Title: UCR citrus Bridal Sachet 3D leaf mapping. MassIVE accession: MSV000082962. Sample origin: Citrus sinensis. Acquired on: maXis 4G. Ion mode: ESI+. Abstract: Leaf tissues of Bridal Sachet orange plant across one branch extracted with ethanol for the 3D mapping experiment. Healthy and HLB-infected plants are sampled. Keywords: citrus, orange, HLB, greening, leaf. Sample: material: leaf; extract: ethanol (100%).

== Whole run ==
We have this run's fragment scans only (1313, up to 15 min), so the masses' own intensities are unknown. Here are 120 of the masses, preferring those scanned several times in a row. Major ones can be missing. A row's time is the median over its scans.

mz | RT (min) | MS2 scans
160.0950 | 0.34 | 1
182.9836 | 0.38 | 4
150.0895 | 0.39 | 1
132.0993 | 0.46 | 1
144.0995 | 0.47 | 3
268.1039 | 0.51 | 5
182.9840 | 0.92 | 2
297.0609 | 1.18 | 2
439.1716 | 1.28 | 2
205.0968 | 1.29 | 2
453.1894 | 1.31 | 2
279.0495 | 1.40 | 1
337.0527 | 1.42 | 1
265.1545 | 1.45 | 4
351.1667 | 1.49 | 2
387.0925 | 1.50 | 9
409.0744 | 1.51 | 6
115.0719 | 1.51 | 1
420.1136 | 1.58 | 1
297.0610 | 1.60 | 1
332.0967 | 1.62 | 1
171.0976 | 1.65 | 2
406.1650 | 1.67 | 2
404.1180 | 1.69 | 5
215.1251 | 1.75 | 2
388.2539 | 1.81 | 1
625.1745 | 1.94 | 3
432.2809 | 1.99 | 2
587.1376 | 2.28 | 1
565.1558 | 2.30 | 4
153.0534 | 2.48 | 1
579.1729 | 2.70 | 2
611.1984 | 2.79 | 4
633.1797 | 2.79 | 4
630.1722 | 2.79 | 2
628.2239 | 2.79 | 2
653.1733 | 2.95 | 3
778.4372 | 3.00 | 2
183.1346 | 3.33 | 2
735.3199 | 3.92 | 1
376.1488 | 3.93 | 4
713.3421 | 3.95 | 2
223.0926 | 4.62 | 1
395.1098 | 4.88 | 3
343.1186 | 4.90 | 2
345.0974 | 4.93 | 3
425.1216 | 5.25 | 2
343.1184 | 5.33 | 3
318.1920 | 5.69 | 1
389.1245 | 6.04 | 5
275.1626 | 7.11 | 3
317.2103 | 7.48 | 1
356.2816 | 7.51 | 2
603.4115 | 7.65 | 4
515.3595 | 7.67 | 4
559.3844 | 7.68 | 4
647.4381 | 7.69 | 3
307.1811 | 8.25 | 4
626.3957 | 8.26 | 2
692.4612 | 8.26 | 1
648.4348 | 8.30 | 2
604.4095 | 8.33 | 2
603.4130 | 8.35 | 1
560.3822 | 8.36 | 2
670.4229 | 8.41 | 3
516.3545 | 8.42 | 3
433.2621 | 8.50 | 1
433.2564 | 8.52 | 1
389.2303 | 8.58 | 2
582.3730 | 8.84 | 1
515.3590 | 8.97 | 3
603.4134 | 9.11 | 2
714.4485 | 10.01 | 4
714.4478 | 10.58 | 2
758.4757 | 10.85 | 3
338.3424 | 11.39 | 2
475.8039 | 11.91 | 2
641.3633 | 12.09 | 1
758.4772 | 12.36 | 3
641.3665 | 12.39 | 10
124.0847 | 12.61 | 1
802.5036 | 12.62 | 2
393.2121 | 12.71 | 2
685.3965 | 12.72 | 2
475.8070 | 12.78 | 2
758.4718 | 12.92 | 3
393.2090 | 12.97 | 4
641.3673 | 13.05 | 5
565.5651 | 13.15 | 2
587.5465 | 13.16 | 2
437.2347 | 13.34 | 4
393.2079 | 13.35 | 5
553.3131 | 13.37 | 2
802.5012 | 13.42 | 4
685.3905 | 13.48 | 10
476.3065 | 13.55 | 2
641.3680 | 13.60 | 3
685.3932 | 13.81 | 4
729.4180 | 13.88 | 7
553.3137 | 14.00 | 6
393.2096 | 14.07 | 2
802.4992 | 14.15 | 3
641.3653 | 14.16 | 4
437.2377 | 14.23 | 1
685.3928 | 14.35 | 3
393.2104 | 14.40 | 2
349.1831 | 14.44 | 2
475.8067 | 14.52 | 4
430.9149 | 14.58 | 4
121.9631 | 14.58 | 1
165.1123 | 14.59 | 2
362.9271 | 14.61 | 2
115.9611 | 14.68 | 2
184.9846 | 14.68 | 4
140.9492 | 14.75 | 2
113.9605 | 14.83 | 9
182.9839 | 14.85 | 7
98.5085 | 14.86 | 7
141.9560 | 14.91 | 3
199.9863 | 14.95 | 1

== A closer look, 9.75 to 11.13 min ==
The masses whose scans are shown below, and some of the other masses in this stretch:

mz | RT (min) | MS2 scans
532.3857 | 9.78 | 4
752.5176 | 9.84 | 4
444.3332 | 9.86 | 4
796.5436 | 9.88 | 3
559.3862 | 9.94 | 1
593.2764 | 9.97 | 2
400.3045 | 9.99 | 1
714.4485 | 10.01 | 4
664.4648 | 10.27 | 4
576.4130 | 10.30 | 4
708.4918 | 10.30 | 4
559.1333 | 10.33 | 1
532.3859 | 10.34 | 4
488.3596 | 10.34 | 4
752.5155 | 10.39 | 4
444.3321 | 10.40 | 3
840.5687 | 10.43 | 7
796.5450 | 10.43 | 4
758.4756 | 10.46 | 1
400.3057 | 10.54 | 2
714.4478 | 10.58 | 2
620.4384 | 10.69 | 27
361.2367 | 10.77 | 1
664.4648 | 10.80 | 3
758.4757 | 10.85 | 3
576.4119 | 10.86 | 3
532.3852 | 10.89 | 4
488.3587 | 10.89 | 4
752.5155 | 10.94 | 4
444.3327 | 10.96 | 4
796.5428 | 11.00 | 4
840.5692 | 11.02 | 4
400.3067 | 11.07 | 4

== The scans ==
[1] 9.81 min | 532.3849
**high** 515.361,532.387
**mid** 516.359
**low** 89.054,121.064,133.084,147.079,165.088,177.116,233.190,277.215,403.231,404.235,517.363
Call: Likely CC(C)(C)CC(C)(C)c1ccc(OCCOCCOCCOCCOCCOCCOCCO)cc1 (C28H50O8, [M+NH4]+). Confidence 0.75.
Possible structures for C28H50O8 [M+NH4]+ (probability):
  0.75 CC(C)(C)CC(C)(C)c1ccc(OCCOCCOCCOCCOCCOCCOCCO)cc1
  0.04 CCCCCC(C)(C)c1ccc(OCCOCCOCCOCCOCCOCCOCCO)cc1
  0.21 something else
Peak assignments:
  m/z 532.387 C28H54NO8+ precursor
  m/z 515.361 C28H51O8+ (loss of NH3)
  m/z 403.231 C20H35O8+ (piece *c1ccc(OCCOCCOCCOCCOCCOCCOCCO)cc1)
  m/z 277.215 C18H29O2+ (piece *CCOCCOc1ccc(C(C)(C)CC(C)(C)C)cc1)
  m/z 147.079 C10H11O+

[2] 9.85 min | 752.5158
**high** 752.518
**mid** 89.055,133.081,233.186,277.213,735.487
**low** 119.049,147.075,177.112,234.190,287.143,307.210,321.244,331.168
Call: Best ion formula, uncertain: C38H74NO13+.

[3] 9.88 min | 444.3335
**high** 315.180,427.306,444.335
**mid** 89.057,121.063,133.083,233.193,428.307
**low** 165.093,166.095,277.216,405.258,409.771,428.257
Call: [M+NH4]+ of C24H42O6; best candidate, uncertain: CC(C)(C)CC(C)(C)c1ccc(OCCOCCOCCOCCOCCO)cc1. Confidence 0.70. Class: Benzene and substituted derivatives. This scan alone may not settle the call.
Possible structures for C24H42O6 [M+NH4]+ (probability):
  0.70 CC(C)(C)CC(C)(C)c1ccc(OCCOCCOCCOCCOCCO)cc1
  0.03 CCCCCC(C)(C)c1ccc(OCCOCCOCCOCCOCCO)cc1
  0.27 something else
Peak assignments:
  m/z 444.335 C24H46NO6+ precursor
  m/z 427.306 C24H43O6+ (loss of NH3)
  m/z 315.180 C16H27O6+ (loss of C8H19N)

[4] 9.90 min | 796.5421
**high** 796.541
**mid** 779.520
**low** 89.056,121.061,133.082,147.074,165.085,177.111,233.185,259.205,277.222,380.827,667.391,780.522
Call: Best ion formula, uncertain: C40H78NO14+. This scan alone may not settle the call.

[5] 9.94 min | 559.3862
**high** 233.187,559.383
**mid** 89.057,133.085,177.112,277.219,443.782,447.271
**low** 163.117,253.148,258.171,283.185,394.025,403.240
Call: Best ion formula, uncertain: C30H55O9+. This scan alone may not settle the call.

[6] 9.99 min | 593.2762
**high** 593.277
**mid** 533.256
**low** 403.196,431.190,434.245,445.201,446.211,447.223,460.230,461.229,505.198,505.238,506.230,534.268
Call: Best ion formula, uncertain: C35H37N4O5+. Confidence 0.58.
Peak assignments:
  m/z 593.277 C35H37N4O5+ precursor
  m/z 534.268 C34H36N3O3+ (loss of CHNO2)
  m/z 533.256 C33H33N4O3+ (loss of C2H4O2)
  m/z 506.230 C33H32NO4+ (loss of C2H5N3O)
  m/z 460.230 C32H30NO2+ (loss of C3H7N3O3)
  m/z 447.223 C27H31N2O4+ (loss of C8H6N2O)
  m/z 446.211 C31H28NO2+ (loss of C4H9N3O3)

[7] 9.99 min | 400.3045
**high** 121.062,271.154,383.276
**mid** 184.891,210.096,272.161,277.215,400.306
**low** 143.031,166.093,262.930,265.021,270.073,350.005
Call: The ion is C22H42NO5+. This scan alone may not settle the call. Confidence 0.93.
Peak assignments:
  m/z 400.306 C22H42NO5+ precursor
  m/z 383.276 C22H39O5+ (loss of NH3)
  m/z 271.154 C14H23O5+ (loss of C8H19N)

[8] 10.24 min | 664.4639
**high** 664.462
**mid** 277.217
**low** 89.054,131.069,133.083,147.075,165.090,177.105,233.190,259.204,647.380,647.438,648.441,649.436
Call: [M+NH4]+ of C34H62O11; best candidate, uncertain: Oxtoxynol-10, CC(C)(C)CC(C)(C)c1ccc(OCCOCCOCCOCCOCCOCCOCCOCCOCCOCCO)cc1. Confidence 0.57. Class: Benzene and substituted derivatives.
Possible structures for C34H62O11 [M+NH4]+ (probability):
  0.57 Oxtoxynol-10, CC(C)(C)CC(C)(C)c1ccc(OCCOCCOCCOCCOCCOCCOCCOCCOCCOCCO)cc1
  0.10 CCCCCCCCc1ccc(OCCOCCOCCOCCOCCOCCOCCOCCOCCOCCO)cc1
  0.04 CCCCCC(C)(C)c1ccc(OCCOCCOCCOCCOCCOCCOCCOCCOCCOCCO)cc1
  0.29 something else
Peak assignments:
  m/z 664.462 C34H66NO11+ precursor
  m/z 647.438 C34H63O11+ (loss of NH3)
  m/z 277.217 C18H29O2+
  m/z 259.204 C18H27O+
  m/z 131.069 C6H11O3+

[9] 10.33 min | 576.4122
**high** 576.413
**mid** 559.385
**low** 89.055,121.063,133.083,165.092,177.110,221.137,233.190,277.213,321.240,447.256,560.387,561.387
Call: Likely Anapoe-X-114, CC(C)(C)CC(C)(C)c1ccc(OCCOCCOCCOCCOCCOCCOCCOCCO)cc1 (C30H54O9, [M+NH4]+). Confidence 0.74. Class: Benzene and substituted derivatives.
Possible structures for C30H54O9 [M+NH4]+ (probability):
  0.74 Anapoe-X-114, CC(C)(C)CC(C)(C)c1ccc(OCCOCCOCCOCCOCCOCCOCCOCCO)cc1
  0.04 CCCCCCCCc1ccc(OCCOCCOCCOCCOCCOCCOCCOCCO)cc1
  0.22 something else
Peak assignments:
  m/z 576.413 C30H58NO9+ precursor
  m/z 559.385 C30H55O9+ (loss of NH3)
  m/z 447.256 C22H39O9+ (piece *c1ccc(OCCOCCOCCOCCOCCOCCOCCOCCO)cc1)
  m/z 277.213 C18H29O2+ (piece *CCOCCOc1ccc(C(C)(C)CC(C)(C)C)cc1)
  m/z 221.137 C10H21O5+ (piece *CCOCCOCCOCCOCCO)
  m/z 177.110 C8H17O4+ (piece *CCOCCOCCOCCO)

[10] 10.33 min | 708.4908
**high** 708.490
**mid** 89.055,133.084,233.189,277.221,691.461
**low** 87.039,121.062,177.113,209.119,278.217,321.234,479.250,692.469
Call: The ion is C36H70NO12+. This scan alone may not settle the call. Confidence 0.97.
Peak assignments:
  m/z 708.490 C36H70NO12+ precursor
  m/z 691.461 C36H67O12+ (loss of NH3)
  m/z 479.250 C22H39O11+
  m/z 177.113 C8H17O4+

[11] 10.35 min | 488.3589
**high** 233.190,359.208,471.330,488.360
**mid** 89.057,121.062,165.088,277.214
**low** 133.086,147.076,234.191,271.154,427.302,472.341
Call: Likely CC(C)(C)CC(C)(C)c1ccc(OCCOCCOCCOCCOCCOCCO)cc1 (C26H46O7, [M+NH4]+). Confidence 0.74. Class: Benzene and substituted derivatives.
Possible structures for C26H46O7 [M+NH4]+ (probability):
  0.74 CC(C)(C)CC(C)(C)c1ccc(OCCOCCOCCOCCOCCOCCO)cc1
  0.26 something else
Peak assignments:
  m/z 488.360 C26H50NO7+ precursor
  m/z 471.330 C26H47O7+ (loss of NH3)
  m/z 427.302 C24H43O6+ (piece *OCCOCCOCCOCCOCCOc1ccc(C(C)(C)CC(C)(C)C)cc1)
  m/z 359.208 C18H31O7+ (piece *c1ccc(OCCOCCOCCOCCOCCOCCO)cc1)
  m/z 271.154 C14H23O5+

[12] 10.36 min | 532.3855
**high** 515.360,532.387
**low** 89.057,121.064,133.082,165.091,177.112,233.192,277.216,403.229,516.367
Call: Likely CC(C)(C)CC(C)(C)c1ccc(OCCOCCOCCOCCOCCOCCOCCO)cc1 (C28H50O8, [M+NH4]+). Confidence 0.75.
Possible structures for C28H50O8 [M+NH4]+ (probability):
  0.75 CC(C)(C)CC(C)(C)c1ccc(OCCOCCOCCOCCOCCOCCOCCO)cc1
  0.04 CCCCCC(C)(C)c1ccc(OCCOCCOCCOCCOCCOCCOCCO)cc1
  0.21 something else
Peak assignments:
  m/z 532.387 C28H54NO8+ precursor
  m/z 515.360 C28H51O8+ (loss of NH3)
  m/z 403.229 C20H35O8+ (piece *c1ccc(OCCOCCOCCOCCOCCOCCOCCO)cc1)
  m/z 277.216 C18H29O2+ (piece *CCOCCOc1ccc(C(C)(C)CC(C)(C)C)cc1)

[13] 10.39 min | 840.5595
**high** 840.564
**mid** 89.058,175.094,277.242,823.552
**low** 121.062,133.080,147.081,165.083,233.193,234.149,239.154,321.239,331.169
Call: Best ion formula, uncertain: C42H82NO15+. This scan alone may not settle the call.

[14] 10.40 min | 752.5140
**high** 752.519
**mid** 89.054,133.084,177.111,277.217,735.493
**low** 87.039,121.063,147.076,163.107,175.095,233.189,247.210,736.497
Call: Best ion formula, uncertain: C38H74NO13+. Confidence 0.60.
Peak assignments:
  m/z 752.519 C38H74NO13+ precursor
  m/z 735.493 C38H71O13+ (loss of NH3)
  m/z 277.217 C18H29O2+
  m/z 177.111 C8H17O4+
  m/z 175.095 C8H15O4+

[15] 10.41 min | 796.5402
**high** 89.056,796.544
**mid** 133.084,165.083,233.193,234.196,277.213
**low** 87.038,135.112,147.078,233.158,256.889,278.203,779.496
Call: Best ion formula, uncertain: C40H78NO14+. This scan alone may not settle the call.

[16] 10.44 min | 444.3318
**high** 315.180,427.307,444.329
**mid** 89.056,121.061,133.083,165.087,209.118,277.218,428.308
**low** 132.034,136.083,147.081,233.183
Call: Likely CC(C)(C)CC(C)(C)c1ccc(OCCOCCOCCOCCOCCO)cc1 (C24H42O6, [M+NH4]+). Confidence 0.72. Class: Benzene and substituted derivatives. This scan alone may not settle the call.
Possible structures for C24H42O6 [M+NH4]+ (probability):
  0.72 CC(C)(C)CC(C)(C)c1ccc(OCCOCCOCCOCCOCCO)cc1
  0.28 something else
Peak assignments:
  m/z 444.329 C24H46NO6+ precursor
  m/z 427.307 C24H43O6+ (loss of NH3)
  m/z 315.180 C16H27O6+ (piece *c1ccc(OCCOCCOCCOCCOCCO)cc1)
  m/z 209.118 C12H17O3+
  m/z 147.081 C10H11O+

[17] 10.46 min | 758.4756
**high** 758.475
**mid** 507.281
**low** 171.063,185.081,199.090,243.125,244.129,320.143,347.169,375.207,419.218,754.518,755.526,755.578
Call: No annotation.

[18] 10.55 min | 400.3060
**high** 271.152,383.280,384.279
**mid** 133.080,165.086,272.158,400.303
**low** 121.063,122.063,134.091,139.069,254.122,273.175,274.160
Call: The ion is C22H42NO5+. This scan alone may not settle the call. Confidence 0.95.
Peak assignments:
  m/z 400.303 C22H42NO5+ precursor
  m/z 383.280 C22H39O5+ (loss of NH3)
  m/z 271.152 C14H23O5+ (loss of C8H19N)

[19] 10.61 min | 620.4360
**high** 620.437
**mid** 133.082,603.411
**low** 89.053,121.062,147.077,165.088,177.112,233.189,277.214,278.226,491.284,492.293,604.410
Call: [M+NH4]+ of C32H58O10; best candidate, uncertain: Igepal CA, CC(C)(C)CC(C)(C)c1ccc(OCCOCCOCCOCCOCCOCCOCCOCCOCCO)cc1. Confidence 0.57. Class: Benzene and substituted derivatives.
Possible structures for C32H58O10 [M+NH4]+ (probability):
  0.57 Igepal CA, CC(C)(C)CC(C)(C)c1ccc(OCCOCCOCCOCCOCCOCCOCCOCCOCCO)cc1
  0.13 CCCCCCCCc1ccc(OCCOCCOCCOCCOCCOCCOCCOCCOCCO)cc1
  0.30 something else
Peak assignments:
  m/z 603.411 C32H59O10+ (loss of NH3)
  m/z 491.284 C24H43O10+ (loss of C8H19N)
  m/z 277.214 C18H29O2+
  m/z 177.112 C8H17O4+

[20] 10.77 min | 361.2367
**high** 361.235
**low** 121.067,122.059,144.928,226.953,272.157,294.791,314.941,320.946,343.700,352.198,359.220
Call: Best ion formula, uncertain: C22H33O4+. This scan alone may not settle the call.

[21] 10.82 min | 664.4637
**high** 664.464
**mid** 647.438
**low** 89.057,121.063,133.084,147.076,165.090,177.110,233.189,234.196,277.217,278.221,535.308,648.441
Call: [M+NH4]+ of C34H62O11; best candidate, uncertain: Oxtoxynol-10, CC(C)(C)CC(C)(C)c1ccc(OCCOCCOCCOCCOCCOCCOCCOCCOCCOCCO)cc1. Confidence 0.59. Class: Benzene and substituted derivatives.
Possible structures for C34H62O11 [M+NH4]+ (probability):
  0.59 Oxtoxynol-10, CC(C)(C)CC(C)(C)c1ccc(OCCOCCOCCOCCOCCOCCOCCOCCOCCOCCO)cc1
  0.10 CCCCCCCCc1ccc(OCCOCCOCCOCCOCCOCCOCCOCCOCCOCCO)cc1
  0.04 CCCCCC(C)(C)c1ccc(OCCOCCOCCOCCOCCOCCOCCOCCOCCOCCO)cc1
  0.27 something else
Peak assignments:
  m/z 664.464 C34H66NO11+ precursor
  m/z 647.438 C34H63O11+ (loss of NH3)
  m/z 535.308 C26H47O11+ (loss of C8H19N)
  m/z 277.217 C18H29O2+
  m/z 177.110 C8H17O4+

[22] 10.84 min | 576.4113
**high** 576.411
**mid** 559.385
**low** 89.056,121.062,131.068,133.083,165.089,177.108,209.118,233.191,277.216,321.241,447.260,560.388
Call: Likely Anapoe-X-114, CC(C)(C)CC(C)(C)c1ccc(OCCOCCOCCOCCOCCOCCOCCOCCO)cc1 (C30H54O9, [M+NH4]+). Confidence 0.75. Class: Benzene and substituted derivatives.
Possible structures for C30H54O9 [M+NH4]+ (probability):
  0.75 Anapoe-X-114, CC(C)(C)CC(C)(C)c1ccc(OCCOCCOCCOCCOCCOCCOCCOCCO)cc1
  0.04 CCCCCCCCc1ccc(OCCOCCOCCOCCOCCOCCOCCOCCO)cc1
  0.21 something else
Peak assignments:
  m/z 576.411 C30H58NO9+ precursor
  m/z 559.385 C30H55O9+ (loss of NH3)
  m/z 447.260 C22H39O9+ (piece *c1ccc(OCCOCCOCCOCCOCCOCCOCCOCCO)cc1)
  m/z 277.216 C18H29O2+ (piece *CCOCCOc1ccc(C(C)(C)CC(C)(C)C)cc1)
  m/z 209.118 C12H17O3+

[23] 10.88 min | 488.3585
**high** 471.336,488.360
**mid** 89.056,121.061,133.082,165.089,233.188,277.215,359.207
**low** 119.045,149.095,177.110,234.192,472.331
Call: The ion is C26H50NO7+. This scan alone may not settle the call.

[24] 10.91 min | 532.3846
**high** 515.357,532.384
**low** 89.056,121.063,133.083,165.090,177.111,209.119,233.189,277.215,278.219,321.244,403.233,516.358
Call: Likely CC(C)(C)CC(C)(C)c1ccc(OCCOCCOCCOCCOCCOCCOCCO)cc1 (C28H50O8, [M+NH4]+). Confidence 0.76. Class: Benzene and substituted derivatives.
Possible structures for C28H50O8 [M+NH4]+ (probability):
  0.76 CC(C)(C)CC(C)(C)c1ccc(OCCOCCOCCOCCOCCOCCOCCO)cc1
  0.04 CCCCCC(C)(C)c1ccc(OCCOCCOCCOCCOCCOCCOCCO)cc1
  0.20 something else
Peak assignments:
  m/z 532.384 C28H54NO8+ precursor
  m/z 515.357 C28H51O8+ (loss of NH3)
  m/z 403.233 C20H35O8+ (piece *c1ccc(OCCOCCOCCOCCOCCOCCOCCO)cc1)
  m/z 277.215 C18H29O2+ (piece *CCOCCOc1ccc(C(C)(C)CC(C)(C)C)cc1)

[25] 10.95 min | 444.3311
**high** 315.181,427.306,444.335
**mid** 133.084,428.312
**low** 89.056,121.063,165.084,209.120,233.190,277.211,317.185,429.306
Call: [M+NH4]+ of C24H42O6; a weak lead is CC(C)(C)CC(C)(C)c1ccc(OCCOCCOCCOCCOCCO)cc1 or something close to it. Confidence 0.52. Class: Benzene and substituted derivatives.
Possible structures for C24H42O6 [M+NH4]+ (probability):
  0.44 CC(C)(C)CC(C)(C)c1ccc(OCCOCCOCCOCCOCCO)cc1
  0.56 something else
Peak assignments:
  m/z 444.335 C24H46NO6+ precursor
  m/z 427.306 C24H43O6+ (loss of NH3)
  m/z 315.181 C16H27O6+ (loss of C8H19N)

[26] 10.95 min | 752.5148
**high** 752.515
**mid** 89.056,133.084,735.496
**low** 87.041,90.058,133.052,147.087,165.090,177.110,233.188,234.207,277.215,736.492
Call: Best ion formula, uncertain: C38H74NO13+. Confidence 0.60.
Possible structures for C38H70O13 [M+NH4]+ (probability):
  0.08 CCCCCCCCc1ccc(OCCOCCOCCOCCOCCOCCOCCOCCOCCOCCOCCOCCO)cc1
  0.03 CC(C)(C)CC(C)(C)c1ccc(OCCOCCOCCOCCOCCOCCOCCOCCOCCOCCOCCOCCO)cc1
  0.89 something else
Peak assignments:
  m/z 752.515 C38H74NO13+ precursor
  m/z 277.215 C18H29O2+
  m/z 234.207 C12H28NO3+
  m/z 177.110 C8H17O4+

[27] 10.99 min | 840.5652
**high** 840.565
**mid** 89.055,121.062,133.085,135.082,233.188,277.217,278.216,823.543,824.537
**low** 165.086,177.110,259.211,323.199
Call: Best ion formula, uncertain: C42H82NO15+. This scan alone may not settle the call. Confidence 0.79.
Possible structures for C42H78O15 [M+NH4]+ (probability):
  0.10 CCCCCCCCc1ccc(OCCOCCOCCOCCOCCOCCOCCOCCOCCOCCOCCOCCOCCOCCO)cc1
  0.05 Triton X-100.14, CC(C)(C)CC(C)(C)c1ccc(OCCOCCOCCOCCOCCOCCOCCOCCOCCOCCOCCOCCOCCOCCO)cc1
  0.85 something else
Peak assignments:
  m/z 840.565 C42H82NO15+ precursor
  m/z 824.537 C41H78NO15+ (loss of CH4)
  m/z 823.543 C42H79O15+ (loss of NH3)
  m/z 323.199 C22H27O2+
  m/z 277.217 C18H29O2+
  m/z 177.110 C8H17O4+

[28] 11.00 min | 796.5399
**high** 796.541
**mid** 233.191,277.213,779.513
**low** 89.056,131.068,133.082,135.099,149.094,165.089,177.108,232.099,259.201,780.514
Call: Best ion formula, uncertain: C40H78NO14+. This scan alone may not settle the call. Confidence 0.81.
Possible structures for C40H74O14 [M+NH4]+ (probability):
  0.10 Triton X-100.13, CC(C)(C)CC(C)(C)c1ccc(OCCOCCOCCOCCOCCOCCOCCOCCOCCOCCOCCOCCOCCO)cc1
  0.07 CCCCCCCCc1ccc(OCCOCCOCCOCCOCCOCCOCCOCCOCCOCCOCCOCCOCCO)cc1
  0.83 something else
Peak assignments:
  m/z 796.541 C40H78NO14+ precursor
  m/z 779.513 C40H75O14+ (loss of NH3)
  m/z 277.213 C18H29O2+
  m/z 149.094 C10H13O+
  m/z 131.068 C6H11O3+

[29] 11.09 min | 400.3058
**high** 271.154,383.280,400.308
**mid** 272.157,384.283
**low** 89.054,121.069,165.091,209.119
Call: [M+NH4]+ of C22H38O5; best candidate, uncertain: Triton X-45(n=4), CC(C)(C)CC(C)(C)c1ccc(OCCOCCOCCOCCO)cc1. Confidence 0.68. Class: Benzene and substituted derivatives.
Possible structures for C22H38O5 [M+NH4]+ (probability):
  0.68 Triton X-45(n=4), CC(C)(C)CC(C)(C)c1ccc(OCCOCCOCCOCCO)cc1
  0.32 something else
Peak assignments:
  m/z 400.308 C22H42NO5+ precursor
  m/z 383.280 C22H39O5+ (loss of NH3)
  m/z 271.154 C14H23O5+ (loss of C8H19N)

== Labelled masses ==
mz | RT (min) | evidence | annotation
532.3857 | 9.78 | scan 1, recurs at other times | likely CC(C)(C)CC(C)(C)c1ccc(OCCOCCOCCOCCOCCOCCOCCO)cc1, C28H50O8 [M+NH4]+, usually a lab contaminant (perhaps background, or a peak's tail)
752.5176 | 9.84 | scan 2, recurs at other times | tentatively C38H74NO13+ (perhaps background, or a peak's tail)
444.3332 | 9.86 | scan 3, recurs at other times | tentatively CC(C)(C)CC(C)(C)c1ccc(OCCOCCOCCOCCOCCO)cc1, C24H42O6 [M+NH4]+, usually a lab contaminant (perhaps background, or a peak's tail)
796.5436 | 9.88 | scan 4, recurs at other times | tentatively C40H78NO14+ (perhaps background, or a peak's tail)
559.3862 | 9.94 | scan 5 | tentatively C30H55O9+
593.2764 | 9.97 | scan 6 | tentatively C35H37N4O5+
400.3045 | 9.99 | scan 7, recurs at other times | probably C22H42NO5+ (perhaps background, or a peak's tail)
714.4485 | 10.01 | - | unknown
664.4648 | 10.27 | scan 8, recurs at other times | tentatively Oxtoxynol-10, C34H62O11 [M+NH4]+, usually a lab contaminant (perhaps background, or a peak's tail)
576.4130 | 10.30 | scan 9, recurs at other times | likely Anapoe-X-114, C30H54O9 [M+NH4]+, usually a lab contaminant (perhaps background, or a peak's tail)
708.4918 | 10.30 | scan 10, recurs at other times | probably C36H70NO12+ (perhaps background, or a peak's tail)
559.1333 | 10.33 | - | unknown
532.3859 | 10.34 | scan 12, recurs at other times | likely CC(C)(C)CC(C)(C)c1ccc(OCCOCCOCCOCCOCCOCCOCCO)cc1, C28H50O8 [M+NH4]+, usually a lab contaminant (perhaps background, or a peak's tail)
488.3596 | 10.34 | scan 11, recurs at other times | likely CC(C)(C)CC(C)(C)c1ccc(OCCOCCOCCOCCOCCOCCO)cc1, C26H46O7 [M+NH4]+, usually a lab contaminant (perhaps background, or a peak's tail)
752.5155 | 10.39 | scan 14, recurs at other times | tentatively C38H74NO13+ (perhaps background, or a peak's tail)
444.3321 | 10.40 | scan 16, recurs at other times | likely CC(C)(C)CC(C)(C)c1ccc(OCCOCCOCCOCCOCCO)cc1, C24H42O6 [M+NH4]+, usually a lab contaminant (perhaps background, or a peak's tail)
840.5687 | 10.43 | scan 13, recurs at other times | tentatively C42H82NO15+ (perhaps background, or a peak's tail)
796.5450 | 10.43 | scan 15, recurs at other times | tentatively C40H78NO14+ (perhaps background, or a peak's tail)
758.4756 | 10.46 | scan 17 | unknown
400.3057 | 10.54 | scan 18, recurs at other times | probably C22H42NO5+ (perhaps background, or a peak's tail)
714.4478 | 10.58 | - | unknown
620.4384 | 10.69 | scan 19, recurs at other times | tentatively Igepal CA, C32H58O10 [M+NH4]+, usually a lab contaminant (perhaps background, or a peak's tail)
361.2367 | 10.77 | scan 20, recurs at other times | tentatively C22H33O4+ (perhaps background, or a peak's tail)
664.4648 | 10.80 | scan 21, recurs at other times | tentatively Oxtoxynol-10, C34H62O11 [M+NH4]+, usually a lab contaminant (perhaps background, or a peak's tail)
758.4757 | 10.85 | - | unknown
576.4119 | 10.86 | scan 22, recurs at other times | likely Anapoe-X-114, C30H54O9 [M+NH4]+, usually a lab contaminant (perhaps background, or a peak's tail)
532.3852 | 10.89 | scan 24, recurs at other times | likely CC(C)(C)CC(C)(C)c1ccc(OCCOCCOCCOCCOCCOCCOCCO)cc1, C28H50O8 [M+NH4]+, usually a lab contaminant (perhaps background, or a peak's tail)
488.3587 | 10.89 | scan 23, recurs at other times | probably C26H50NO7+ (perhaps background, or a peak's tail)
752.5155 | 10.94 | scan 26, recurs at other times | tentatively C38H74NO13+ (perhaps background, or a peak's tail)
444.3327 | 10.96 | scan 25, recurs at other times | tentatively CC(C)(C)CC(C)(C)c1ccc(OCCOCCOCCOCCOCCO)cc1 or an isomer, C24H42O6 [M+NH4]+, usually a lab contaminant (perhaps background, or a peak's tail)
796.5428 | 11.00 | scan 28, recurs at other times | tentatively C40H78NO14+ (perhaps background, or a peak's tail)
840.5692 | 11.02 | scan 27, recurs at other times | tentatively C42H82NO15+ (perhaps background, or a peak's tail)
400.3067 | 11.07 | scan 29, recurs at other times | tentatively Triton X-45(n=4), C22H38O5 [M+NH4]+, usually a lab contaminant (perhaps background, or a peak's tail)